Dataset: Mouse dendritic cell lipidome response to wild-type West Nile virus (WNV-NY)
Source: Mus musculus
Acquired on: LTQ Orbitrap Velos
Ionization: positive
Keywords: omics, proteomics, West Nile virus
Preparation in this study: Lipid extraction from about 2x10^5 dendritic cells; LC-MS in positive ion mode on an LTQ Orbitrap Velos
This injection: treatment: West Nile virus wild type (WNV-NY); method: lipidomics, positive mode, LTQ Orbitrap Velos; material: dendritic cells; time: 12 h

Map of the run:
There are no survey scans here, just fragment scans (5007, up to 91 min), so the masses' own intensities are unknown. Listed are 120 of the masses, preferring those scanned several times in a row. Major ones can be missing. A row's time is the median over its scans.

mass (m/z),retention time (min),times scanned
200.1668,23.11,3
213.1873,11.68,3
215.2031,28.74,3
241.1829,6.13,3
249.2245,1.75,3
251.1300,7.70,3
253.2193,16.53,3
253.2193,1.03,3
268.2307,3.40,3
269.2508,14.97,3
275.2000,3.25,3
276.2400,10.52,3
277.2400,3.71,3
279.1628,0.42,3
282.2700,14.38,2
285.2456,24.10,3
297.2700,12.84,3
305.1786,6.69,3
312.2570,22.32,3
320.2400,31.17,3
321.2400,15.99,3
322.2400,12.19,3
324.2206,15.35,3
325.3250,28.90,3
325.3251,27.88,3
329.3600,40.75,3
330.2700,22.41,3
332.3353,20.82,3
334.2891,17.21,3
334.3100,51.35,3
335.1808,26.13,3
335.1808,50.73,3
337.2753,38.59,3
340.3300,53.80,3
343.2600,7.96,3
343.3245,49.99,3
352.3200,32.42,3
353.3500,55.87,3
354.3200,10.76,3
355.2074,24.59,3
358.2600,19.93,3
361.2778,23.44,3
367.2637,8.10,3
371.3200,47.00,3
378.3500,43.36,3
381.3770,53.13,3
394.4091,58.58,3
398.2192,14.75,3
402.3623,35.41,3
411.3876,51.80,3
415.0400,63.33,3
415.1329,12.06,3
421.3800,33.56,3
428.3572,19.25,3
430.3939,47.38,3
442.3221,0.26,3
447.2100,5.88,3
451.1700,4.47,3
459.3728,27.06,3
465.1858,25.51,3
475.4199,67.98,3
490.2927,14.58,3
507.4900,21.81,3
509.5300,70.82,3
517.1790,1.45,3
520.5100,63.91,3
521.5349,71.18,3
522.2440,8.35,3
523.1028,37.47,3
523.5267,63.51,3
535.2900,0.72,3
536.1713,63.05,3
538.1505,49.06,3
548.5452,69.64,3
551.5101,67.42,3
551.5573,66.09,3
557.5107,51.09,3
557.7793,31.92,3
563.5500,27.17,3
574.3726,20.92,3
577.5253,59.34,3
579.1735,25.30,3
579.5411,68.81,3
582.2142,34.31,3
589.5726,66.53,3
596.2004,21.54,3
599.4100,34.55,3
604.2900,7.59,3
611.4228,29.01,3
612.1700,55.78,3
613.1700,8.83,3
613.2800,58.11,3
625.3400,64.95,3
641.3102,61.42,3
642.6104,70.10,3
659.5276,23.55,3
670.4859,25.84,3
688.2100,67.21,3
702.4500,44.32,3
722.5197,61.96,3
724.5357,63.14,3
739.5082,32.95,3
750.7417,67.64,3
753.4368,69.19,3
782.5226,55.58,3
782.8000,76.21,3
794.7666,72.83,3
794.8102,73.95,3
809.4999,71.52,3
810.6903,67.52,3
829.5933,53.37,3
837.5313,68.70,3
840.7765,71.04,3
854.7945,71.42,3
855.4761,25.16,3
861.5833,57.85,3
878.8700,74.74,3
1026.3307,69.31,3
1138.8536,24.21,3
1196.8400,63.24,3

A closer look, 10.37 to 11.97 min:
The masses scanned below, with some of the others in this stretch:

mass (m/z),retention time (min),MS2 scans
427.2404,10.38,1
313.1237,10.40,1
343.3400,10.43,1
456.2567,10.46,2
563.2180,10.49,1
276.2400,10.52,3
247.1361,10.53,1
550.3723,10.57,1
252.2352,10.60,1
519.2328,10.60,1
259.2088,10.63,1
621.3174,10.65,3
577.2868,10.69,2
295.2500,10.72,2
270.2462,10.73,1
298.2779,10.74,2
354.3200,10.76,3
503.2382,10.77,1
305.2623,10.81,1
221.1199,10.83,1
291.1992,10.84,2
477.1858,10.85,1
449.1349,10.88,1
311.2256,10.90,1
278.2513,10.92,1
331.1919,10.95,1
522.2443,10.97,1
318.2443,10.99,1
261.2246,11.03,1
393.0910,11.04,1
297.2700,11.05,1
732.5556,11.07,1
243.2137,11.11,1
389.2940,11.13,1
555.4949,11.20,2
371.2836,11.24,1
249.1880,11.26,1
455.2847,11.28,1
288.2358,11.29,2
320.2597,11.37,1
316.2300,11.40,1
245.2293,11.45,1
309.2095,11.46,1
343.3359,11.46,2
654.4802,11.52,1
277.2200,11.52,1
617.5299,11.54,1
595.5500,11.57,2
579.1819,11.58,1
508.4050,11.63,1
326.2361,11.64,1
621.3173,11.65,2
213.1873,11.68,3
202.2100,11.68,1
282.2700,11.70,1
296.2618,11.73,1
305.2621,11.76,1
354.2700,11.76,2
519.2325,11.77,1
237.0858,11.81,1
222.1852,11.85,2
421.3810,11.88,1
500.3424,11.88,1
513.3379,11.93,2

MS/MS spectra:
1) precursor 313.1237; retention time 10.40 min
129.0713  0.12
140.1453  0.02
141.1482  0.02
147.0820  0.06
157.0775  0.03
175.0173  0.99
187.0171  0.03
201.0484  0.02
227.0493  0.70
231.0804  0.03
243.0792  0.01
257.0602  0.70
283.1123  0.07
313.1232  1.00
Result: Losses from the precursor: C4H8 to 257.0602. Ranked ion formulas (unconfirmed): C15H22O5P+ 0.30; C14H21N2O4S+ 0.10.

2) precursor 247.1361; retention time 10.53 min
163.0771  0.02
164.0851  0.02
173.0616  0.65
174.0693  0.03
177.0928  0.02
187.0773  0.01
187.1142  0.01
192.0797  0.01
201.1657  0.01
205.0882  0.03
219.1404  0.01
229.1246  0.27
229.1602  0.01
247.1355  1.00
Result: Likely formula C15H18O3 ([M+H]+, ion C15H19O3+).
Peak formulas, by exact mass:
- 173.0616 = C11H9O2+
- 205.0882 = C12H13O3+
- 229.1246 = C15H17O2+
- 247.1355 = C15H19O3+ precursor

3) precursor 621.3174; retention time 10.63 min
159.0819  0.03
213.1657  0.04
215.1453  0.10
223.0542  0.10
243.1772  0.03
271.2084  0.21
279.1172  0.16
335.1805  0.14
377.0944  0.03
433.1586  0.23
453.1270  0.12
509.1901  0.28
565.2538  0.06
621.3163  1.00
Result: Likely formula C33H50O7P2 ([M+H]+, ion C33H51O7P2+).
Peak formulas, by exact mass:
- 159.0819 = C11H11O+
- 213.1657 = C16H21+
- 215.1453 = C15H19O+
- 243.1772 = C17H23O+
- 271.2084 = C19H27O+
- 377.0944 = C15H23O7P2+
- 433.1586 = C19H31O7P2+
- 453.1270 = C21H27O7P2+
- 509.1901 = C25H35O7P2+
- 565.2538 = C29H43O7P2+
- 621.3163 = C33H51O7P2+ precursor

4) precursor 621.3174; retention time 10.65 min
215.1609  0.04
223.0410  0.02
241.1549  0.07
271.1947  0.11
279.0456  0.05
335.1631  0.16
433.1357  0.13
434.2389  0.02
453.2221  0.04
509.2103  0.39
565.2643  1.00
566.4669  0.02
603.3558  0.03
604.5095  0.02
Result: Ion formula C33H51O7P2+; adduct and structure open. A better scan would help confirm this.

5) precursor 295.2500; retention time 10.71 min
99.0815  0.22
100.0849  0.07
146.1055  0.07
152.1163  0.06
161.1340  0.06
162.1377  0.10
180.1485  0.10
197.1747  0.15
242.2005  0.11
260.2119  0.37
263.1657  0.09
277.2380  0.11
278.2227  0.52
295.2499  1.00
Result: Losses from the precursor: NH3 to 278.2227, H2O to 277.2380, H2O + NH3 to 260.2119. Ranked ion formulas (unconfirmed): C16H31N4O+ 0.61. Top candidate: [M+H]+ of C16H30N4O. If C16H31N4O+: fragments: 278.2227 C16H28N3O+, 260.2119 C16H26N3+, 161.1340 C12H17+, 99.0815 C6H11O+.

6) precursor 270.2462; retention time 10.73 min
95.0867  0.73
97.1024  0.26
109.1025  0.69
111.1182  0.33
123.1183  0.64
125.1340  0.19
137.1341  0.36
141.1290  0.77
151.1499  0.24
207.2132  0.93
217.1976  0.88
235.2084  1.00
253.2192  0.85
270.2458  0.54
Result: Ion formula C16H32NO2+; adduct and structure open.
Peak formulas, by exact mass:
- 95.0867 = C7H11+
- 97.1024 = C7H13+
- 109.1025 = C8H13+
- 111.1182 = C8H15+
- 123.1183 = C9H15+
- 125.1340 = C9H17+
- 137.1341 = C10H17+
- 141.1290 = C9H17O+
- 151.1499 = C11H19+
- 207.2132 = C15H27+
- 217.1976 = C16H25+
- 235.2084 = C16H27O+
- 253.2192 = C16H29O2+
- 270.2458 = C16H32NO2+ precursor

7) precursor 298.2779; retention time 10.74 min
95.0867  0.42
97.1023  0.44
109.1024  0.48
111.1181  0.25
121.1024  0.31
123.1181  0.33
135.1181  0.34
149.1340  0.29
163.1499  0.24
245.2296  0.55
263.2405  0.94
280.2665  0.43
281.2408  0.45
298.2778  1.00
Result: Tentative composition C18H36NO2+.
Peak formulas, by exact mass:
- 95.0867 = C7H11+
- 97.1023 = C7H13+
- 109.1024 = C8H13+
- 111.1181 = C8H15+
- 121.1024 = C9H13+
- 123.1181 = C9H15+
- 135.1181 = C10H15+
- 149.1340 = C11H17+
- 163.1499 = C12H19+
- 245.2296 = C18H29+
- 263.2405 = C18H31O+
- 280.2665 = C18H34NO+
- 298.2778 = C18H36NO2+ precursor

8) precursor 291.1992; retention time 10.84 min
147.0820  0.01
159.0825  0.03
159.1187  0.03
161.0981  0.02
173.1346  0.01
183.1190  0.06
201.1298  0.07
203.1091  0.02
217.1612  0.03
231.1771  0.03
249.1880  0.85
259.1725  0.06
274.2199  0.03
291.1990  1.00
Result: Ion formula C18H27O3+; adduct and structure open.
Peak formulas, by exact mass:
- 201.1298 = C14H17O+
- 249.1880 = C16H25O2+
- 259.1725 = C17H23O2+
- 291.1990 = C18H27O3+ precursor

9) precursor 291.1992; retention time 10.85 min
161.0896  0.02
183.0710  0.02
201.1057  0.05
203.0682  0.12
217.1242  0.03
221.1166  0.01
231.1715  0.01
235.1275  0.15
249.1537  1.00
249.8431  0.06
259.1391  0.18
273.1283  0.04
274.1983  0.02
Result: Ion formula C18H27O3+; adduct and structure open. A better scan would help confirm this.
Peak formulas, by exact mass:
- 249.1537 = C15H21O3+

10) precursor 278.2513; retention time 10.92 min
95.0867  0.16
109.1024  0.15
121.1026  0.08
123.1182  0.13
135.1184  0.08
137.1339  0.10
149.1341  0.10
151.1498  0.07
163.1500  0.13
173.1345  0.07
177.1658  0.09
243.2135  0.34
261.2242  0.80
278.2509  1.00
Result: Ion formula C18H32NO+; adduct and structure open.
Peak formulas, by exact mass:
- 95.0867 = C7H11+
- 109.1024 = C8H13+
- 121.1026 = C9H13+
- 123.1182 = C9H15+
- 135.1184 = C10H15+
- 137.1339 = C10H17+
- 149.1341 = C11H17+
- 151.1498 = C11H19+
- 163.1500 = C12H19+
- 177.1658 = C13H21+
- 243.2135 = C18H27+
- 261.2242 = C18H29O+
- 278.2509 = C18H32NO+ precursor

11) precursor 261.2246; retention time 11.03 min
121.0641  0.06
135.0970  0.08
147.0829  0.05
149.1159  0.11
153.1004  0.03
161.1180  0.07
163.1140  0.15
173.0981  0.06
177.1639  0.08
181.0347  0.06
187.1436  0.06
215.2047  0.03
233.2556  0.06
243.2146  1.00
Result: Losses from the precursor: H2O to 243.2146. Ranked ion formulas (unconfirmed): C18H29O+ 0.88. If C18H29O+: assigned ions: 243.2146 C18H27+, 177.1639 C13H21+, 163.1140 C11H15O+, 147.0829 C10H11O+.

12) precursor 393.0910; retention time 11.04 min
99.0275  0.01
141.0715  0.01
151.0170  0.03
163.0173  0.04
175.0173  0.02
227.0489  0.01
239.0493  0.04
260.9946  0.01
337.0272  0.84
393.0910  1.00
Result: Losses from the precursor: C4H8 to 337.0272. Ranked ion formulas (unconfirmed): C16H17N4O6S+ 0.09.

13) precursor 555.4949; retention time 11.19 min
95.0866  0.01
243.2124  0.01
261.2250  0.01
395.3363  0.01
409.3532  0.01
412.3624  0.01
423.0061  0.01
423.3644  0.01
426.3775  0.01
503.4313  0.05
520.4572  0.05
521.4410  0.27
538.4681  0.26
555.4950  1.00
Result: Losses from the precursor: NH3 to 538.4681, H2O + NH3 to 520.4572. Ranked ion formulas (unconfirmed): C36H63N2O2+ 0.17.

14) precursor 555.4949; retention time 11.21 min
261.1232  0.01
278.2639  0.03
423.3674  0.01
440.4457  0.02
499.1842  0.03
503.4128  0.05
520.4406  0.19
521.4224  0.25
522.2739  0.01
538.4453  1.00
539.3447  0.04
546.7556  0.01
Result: Tentative composition C36H63N2O2+. This ion alone may not settle the call.

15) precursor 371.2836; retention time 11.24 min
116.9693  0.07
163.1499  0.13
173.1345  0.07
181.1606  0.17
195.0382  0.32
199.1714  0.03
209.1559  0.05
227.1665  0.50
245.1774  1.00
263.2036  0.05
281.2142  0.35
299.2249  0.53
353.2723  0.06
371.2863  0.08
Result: Ranked ion formulas (unconfirmed): C21H39O5+ 0.65. Top candidate: [M+H]+ of C21H38O5. If C21H39O5+: assigned ions: 353.2723 C21H37O4+, 299.2249 C17H31O4+, 281.2142 C17H29O3+, 245.1774 C13H25O4+, 227.1665 C13H23O3+, 209.1559 C13H21O2+, 181.1606 C12H21O+, 173.1345 C13H17+, 163.1499 C12H19+.

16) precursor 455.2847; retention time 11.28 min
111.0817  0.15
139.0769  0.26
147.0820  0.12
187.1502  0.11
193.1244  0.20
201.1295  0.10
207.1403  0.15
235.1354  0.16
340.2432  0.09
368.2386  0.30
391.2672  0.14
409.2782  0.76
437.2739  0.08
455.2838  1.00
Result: Tentative composition C28H39O5+.
Peak formulas, by exact mass:
- 111.0817 = C7H11O+
- 139.0769 = C8H11O2+
- 147.0820 = C10H11O+
- 187.1502 = C14H19+
- 193.1244 = C12H17O2+
- 201.1295 = C14H17O+
- 207.1403 = C13H19O2+
- 235.1354 = C14H19O3+
- 391.2672 = C27H35O2+
- 409.2782 = C27H37O3+
- 437.2739 = C28H37O4+
- 455.2838 = C28H39O5+ precursor

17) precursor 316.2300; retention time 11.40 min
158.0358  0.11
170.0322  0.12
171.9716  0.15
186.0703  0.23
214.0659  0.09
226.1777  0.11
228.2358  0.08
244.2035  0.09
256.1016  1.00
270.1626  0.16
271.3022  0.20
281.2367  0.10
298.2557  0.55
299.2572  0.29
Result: Tentative composition C18H31NNaO2+. This ion alone may not settle the call.

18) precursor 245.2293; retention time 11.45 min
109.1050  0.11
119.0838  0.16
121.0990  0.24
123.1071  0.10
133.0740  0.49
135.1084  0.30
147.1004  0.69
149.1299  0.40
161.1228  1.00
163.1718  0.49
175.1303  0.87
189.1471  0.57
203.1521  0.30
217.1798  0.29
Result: Tentative composition C18H29+. A better scan would help confirm this. Some main peaks are unassigned, so the spectrum may be mixed.

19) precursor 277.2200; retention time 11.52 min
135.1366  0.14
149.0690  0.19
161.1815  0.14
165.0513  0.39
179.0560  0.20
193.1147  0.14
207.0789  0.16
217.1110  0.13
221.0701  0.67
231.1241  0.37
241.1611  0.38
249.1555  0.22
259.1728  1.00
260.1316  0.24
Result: Tentative composition C18H29O2+. A better scan would help confirm this. Some main peaks are unassigned, so the spectrum may be mixed.

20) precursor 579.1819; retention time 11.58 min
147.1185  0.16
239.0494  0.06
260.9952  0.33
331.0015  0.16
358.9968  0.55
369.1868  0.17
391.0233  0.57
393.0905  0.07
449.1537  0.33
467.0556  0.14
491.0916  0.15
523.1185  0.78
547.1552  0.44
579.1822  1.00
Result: Losses from the precursor: CH4O to 547.1552, C4H8 to 523.1185.

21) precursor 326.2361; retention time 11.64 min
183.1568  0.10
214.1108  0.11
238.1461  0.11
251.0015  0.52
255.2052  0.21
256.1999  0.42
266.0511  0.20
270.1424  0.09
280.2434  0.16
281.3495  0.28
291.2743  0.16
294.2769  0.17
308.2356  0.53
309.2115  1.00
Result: Tentative composition C18H32NO4+. A better scan would help confirm this. Some main peaks are unassigned, so the spectrum may be mixed.

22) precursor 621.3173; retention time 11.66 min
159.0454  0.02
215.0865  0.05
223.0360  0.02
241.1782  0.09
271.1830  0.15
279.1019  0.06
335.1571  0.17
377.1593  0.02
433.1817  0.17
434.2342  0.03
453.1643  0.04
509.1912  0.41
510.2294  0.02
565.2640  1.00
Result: Ion formula C33H51O7P2+; adduct and structure open. A better scan would help confirm this.

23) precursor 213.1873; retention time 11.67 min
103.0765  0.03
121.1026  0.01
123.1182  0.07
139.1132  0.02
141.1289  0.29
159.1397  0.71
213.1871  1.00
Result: Ion formula C13H25O2+; adduct and structure open. Likely class: Fatty Acyls.
Peak formulas, by exact mass:
- 103.0765 = C5H11O2+
- 123.1182 = C9H15+
- 141.1289 = C9H17O+
- 159.1397 = C9H19O2+
- 213.1871 = C13H25O2+ precursor

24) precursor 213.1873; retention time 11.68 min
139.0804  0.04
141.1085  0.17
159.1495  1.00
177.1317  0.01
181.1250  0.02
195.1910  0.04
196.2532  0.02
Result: Ion formula C13H25O2+; adduct and structure open. A better scan would help confirm this. Some main peaks are unassigned, so the spectrum may be mixed.

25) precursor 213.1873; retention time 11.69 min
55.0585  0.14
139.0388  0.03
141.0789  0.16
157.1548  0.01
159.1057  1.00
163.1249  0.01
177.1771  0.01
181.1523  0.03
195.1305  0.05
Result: Ion formula C13H25O2+; adduct and structure open. A better scan would help confirm this. Some main peaks are unassigned, so the spectrum may be mixed.

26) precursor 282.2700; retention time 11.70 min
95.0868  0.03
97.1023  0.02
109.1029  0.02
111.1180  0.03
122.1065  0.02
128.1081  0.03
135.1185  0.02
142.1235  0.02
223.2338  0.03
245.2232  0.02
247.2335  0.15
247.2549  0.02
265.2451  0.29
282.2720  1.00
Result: Losses from the precursor: NH3 to 265.2451, H2O + NH3 to 247.2335.

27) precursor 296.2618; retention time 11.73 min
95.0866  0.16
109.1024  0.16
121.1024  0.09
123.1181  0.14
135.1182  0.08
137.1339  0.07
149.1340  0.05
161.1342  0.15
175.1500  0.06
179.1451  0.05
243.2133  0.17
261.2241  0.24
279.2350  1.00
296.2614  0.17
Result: Ion formula C18H34NO2+; adduct and structure open.
Peak formulas, by exact mass:
- 95.0866 = C7H11+
- 109.1024 = C8H13+
- 121.1024 = C9H13+
- 123.1181 = C9H15+
- 135.1182 = C10H15+
- 137.1339 = C10H17+
- 149.1340 = C11H17+
- 161.1342 = C12H17+
- 179.1451 = C12H19O+
- 243.2133 = C18H27+
- 261.2241 = C18H29O+
- 279.2350 = C18H31O2+
- 296.2614 = C18H34NO2+ precursor

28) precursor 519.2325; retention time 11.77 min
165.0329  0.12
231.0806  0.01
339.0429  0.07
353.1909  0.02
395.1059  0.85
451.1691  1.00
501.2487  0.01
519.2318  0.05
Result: Tentative composition C24H41O8P2+.
Peak formulas, by exact mass:
- 165.0329 = C5H10O4P+
- 339.0429 = C11H17O8P2+
- 395.1059 = C15H25O8P2+
- 451.1691 = C19H33O8P2+
- 519.2318 = C24H41O8P2+ precursor
Chance of each structure for C24H40O8P2 [M+H]+:
- CC1(C)COP(=O)(Oc2cc(C(C)(C)C)c(OP3(=O)OCC(C)(C)CO3)cc2C(C)(C)C)OC1 (in silico), p=15%
- something else, p=85%

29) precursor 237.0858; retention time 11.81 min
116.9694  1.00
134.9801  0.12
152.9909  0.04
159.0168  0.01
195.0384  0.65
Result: Reads as calcium adduct ion (CaC8H21O3S+).

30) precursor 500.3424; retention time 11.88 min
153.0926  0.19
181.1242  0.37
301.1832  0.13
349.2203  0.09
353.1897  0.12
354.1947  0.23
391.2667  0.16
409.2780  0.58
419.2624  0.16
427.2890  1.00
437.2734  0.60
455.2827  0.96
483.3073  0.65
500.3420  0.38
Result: Losses from the precursor: C2H7N to 455.2827, C3H9NO2 to 409.2780.

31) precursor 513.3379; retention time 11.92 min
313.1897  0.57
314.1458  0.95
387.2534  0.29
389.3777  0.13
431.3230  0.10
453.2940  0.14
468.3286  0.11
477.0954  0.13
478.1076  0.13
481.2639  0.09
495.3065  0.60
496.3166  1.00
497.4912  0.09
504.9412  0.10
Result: Losses from the precursor: NH3 to 496.3166. Ranked ion formulas (unconfirmed): C27H49N2O5S+ 0.09.

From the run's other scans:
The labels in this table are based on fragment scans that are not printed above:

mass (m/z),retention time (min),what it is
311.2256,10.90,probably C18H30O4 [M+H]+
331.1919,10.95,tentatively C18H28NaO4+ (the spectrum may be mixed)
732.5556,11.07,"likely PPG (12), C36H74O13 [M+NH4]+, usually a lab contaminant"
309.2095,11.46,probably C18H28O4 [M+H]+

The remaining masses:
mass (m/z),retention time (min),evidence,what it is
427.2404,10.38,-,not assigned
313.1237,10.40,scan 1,not assigned
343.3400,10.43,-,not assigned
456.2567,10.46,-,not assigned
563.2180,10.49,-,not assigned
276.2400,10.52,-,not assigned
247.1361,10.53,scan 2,probably C15H18O3 [M+H]+
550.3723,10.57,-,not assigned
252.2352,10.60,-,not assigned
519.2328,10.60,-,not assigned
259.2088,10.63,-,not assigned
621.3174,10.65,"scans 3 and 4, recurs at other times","probably C33H50O7P2 [M+H]+ (perhaps background, or a peak's tail)"
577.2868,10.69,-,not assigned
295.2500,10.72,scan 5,not assigned
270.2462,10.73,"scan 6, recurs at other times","C16H32NO2+ (perhaps background, or a peak's tail)"
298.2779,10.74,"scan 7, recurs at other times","tentatively C18H36NO2+ (perhaps background, or a peak's tail)"
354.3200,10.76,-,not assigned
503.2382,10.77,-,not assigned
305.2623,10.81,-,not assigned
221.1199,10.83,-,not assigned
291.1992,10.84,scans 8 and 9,C18H27O3+
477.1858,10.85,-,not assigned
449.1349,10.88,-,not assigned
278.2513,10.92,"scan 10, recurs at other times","C18H32NO+ (perhaps background, or a peak's tail)"
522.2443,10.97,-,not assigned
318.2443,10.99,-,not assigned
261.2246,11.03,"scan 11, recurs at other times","not assigned (perhaps background, or a peak's tail)"
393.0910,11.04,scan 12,not assigned
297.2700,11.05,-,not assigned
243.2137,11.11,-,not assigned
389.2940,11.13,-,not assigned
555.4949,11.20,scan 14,tentatively C36H63N2O2+
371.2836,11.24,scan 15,not assigned
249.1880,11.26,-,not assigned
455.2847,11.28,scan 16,tentatively C28H39O5+
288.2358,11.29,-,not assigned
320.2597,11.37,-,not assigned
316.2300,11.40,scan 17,tentatively C18H31NNaO2+
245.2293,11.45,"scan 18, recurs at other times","tentatively C18H29+ (the spectrum may be mixed) (perhaps background, or a peak's tail)"
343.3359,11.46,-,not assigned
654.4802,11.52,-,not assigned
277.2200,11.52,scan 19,tentatively C18H29O2+ (the spectrum may be mixed)
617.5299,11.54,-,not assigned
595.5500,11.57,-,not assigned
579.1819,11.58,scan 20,not assigned
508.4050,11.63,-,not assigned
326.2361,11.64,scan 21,tentatively C18H32NO4+ (the spectrum may be mixed)
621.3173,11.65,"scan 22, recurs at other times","probably C33H51O7P2+ (perhaps background, or a peak's tail)"
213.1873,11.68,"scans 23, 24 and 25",C13H25O2+
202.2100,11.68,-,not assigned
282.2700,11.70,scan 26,not assigned
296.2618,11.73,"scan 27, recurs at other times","C18H34NO2+ (perhaps background, or a peak's tail)"
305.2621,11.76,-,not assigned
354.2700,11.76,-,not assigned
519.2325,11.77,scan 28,tentatively C24H41O8P2+
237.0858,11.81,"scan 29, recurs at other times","probably a calcium adduct ion (perhaps background, or a peak's tail)"
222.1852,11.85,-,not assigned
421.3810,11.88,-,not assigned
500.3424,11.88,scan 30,not assigned
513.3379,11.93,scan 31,not assigned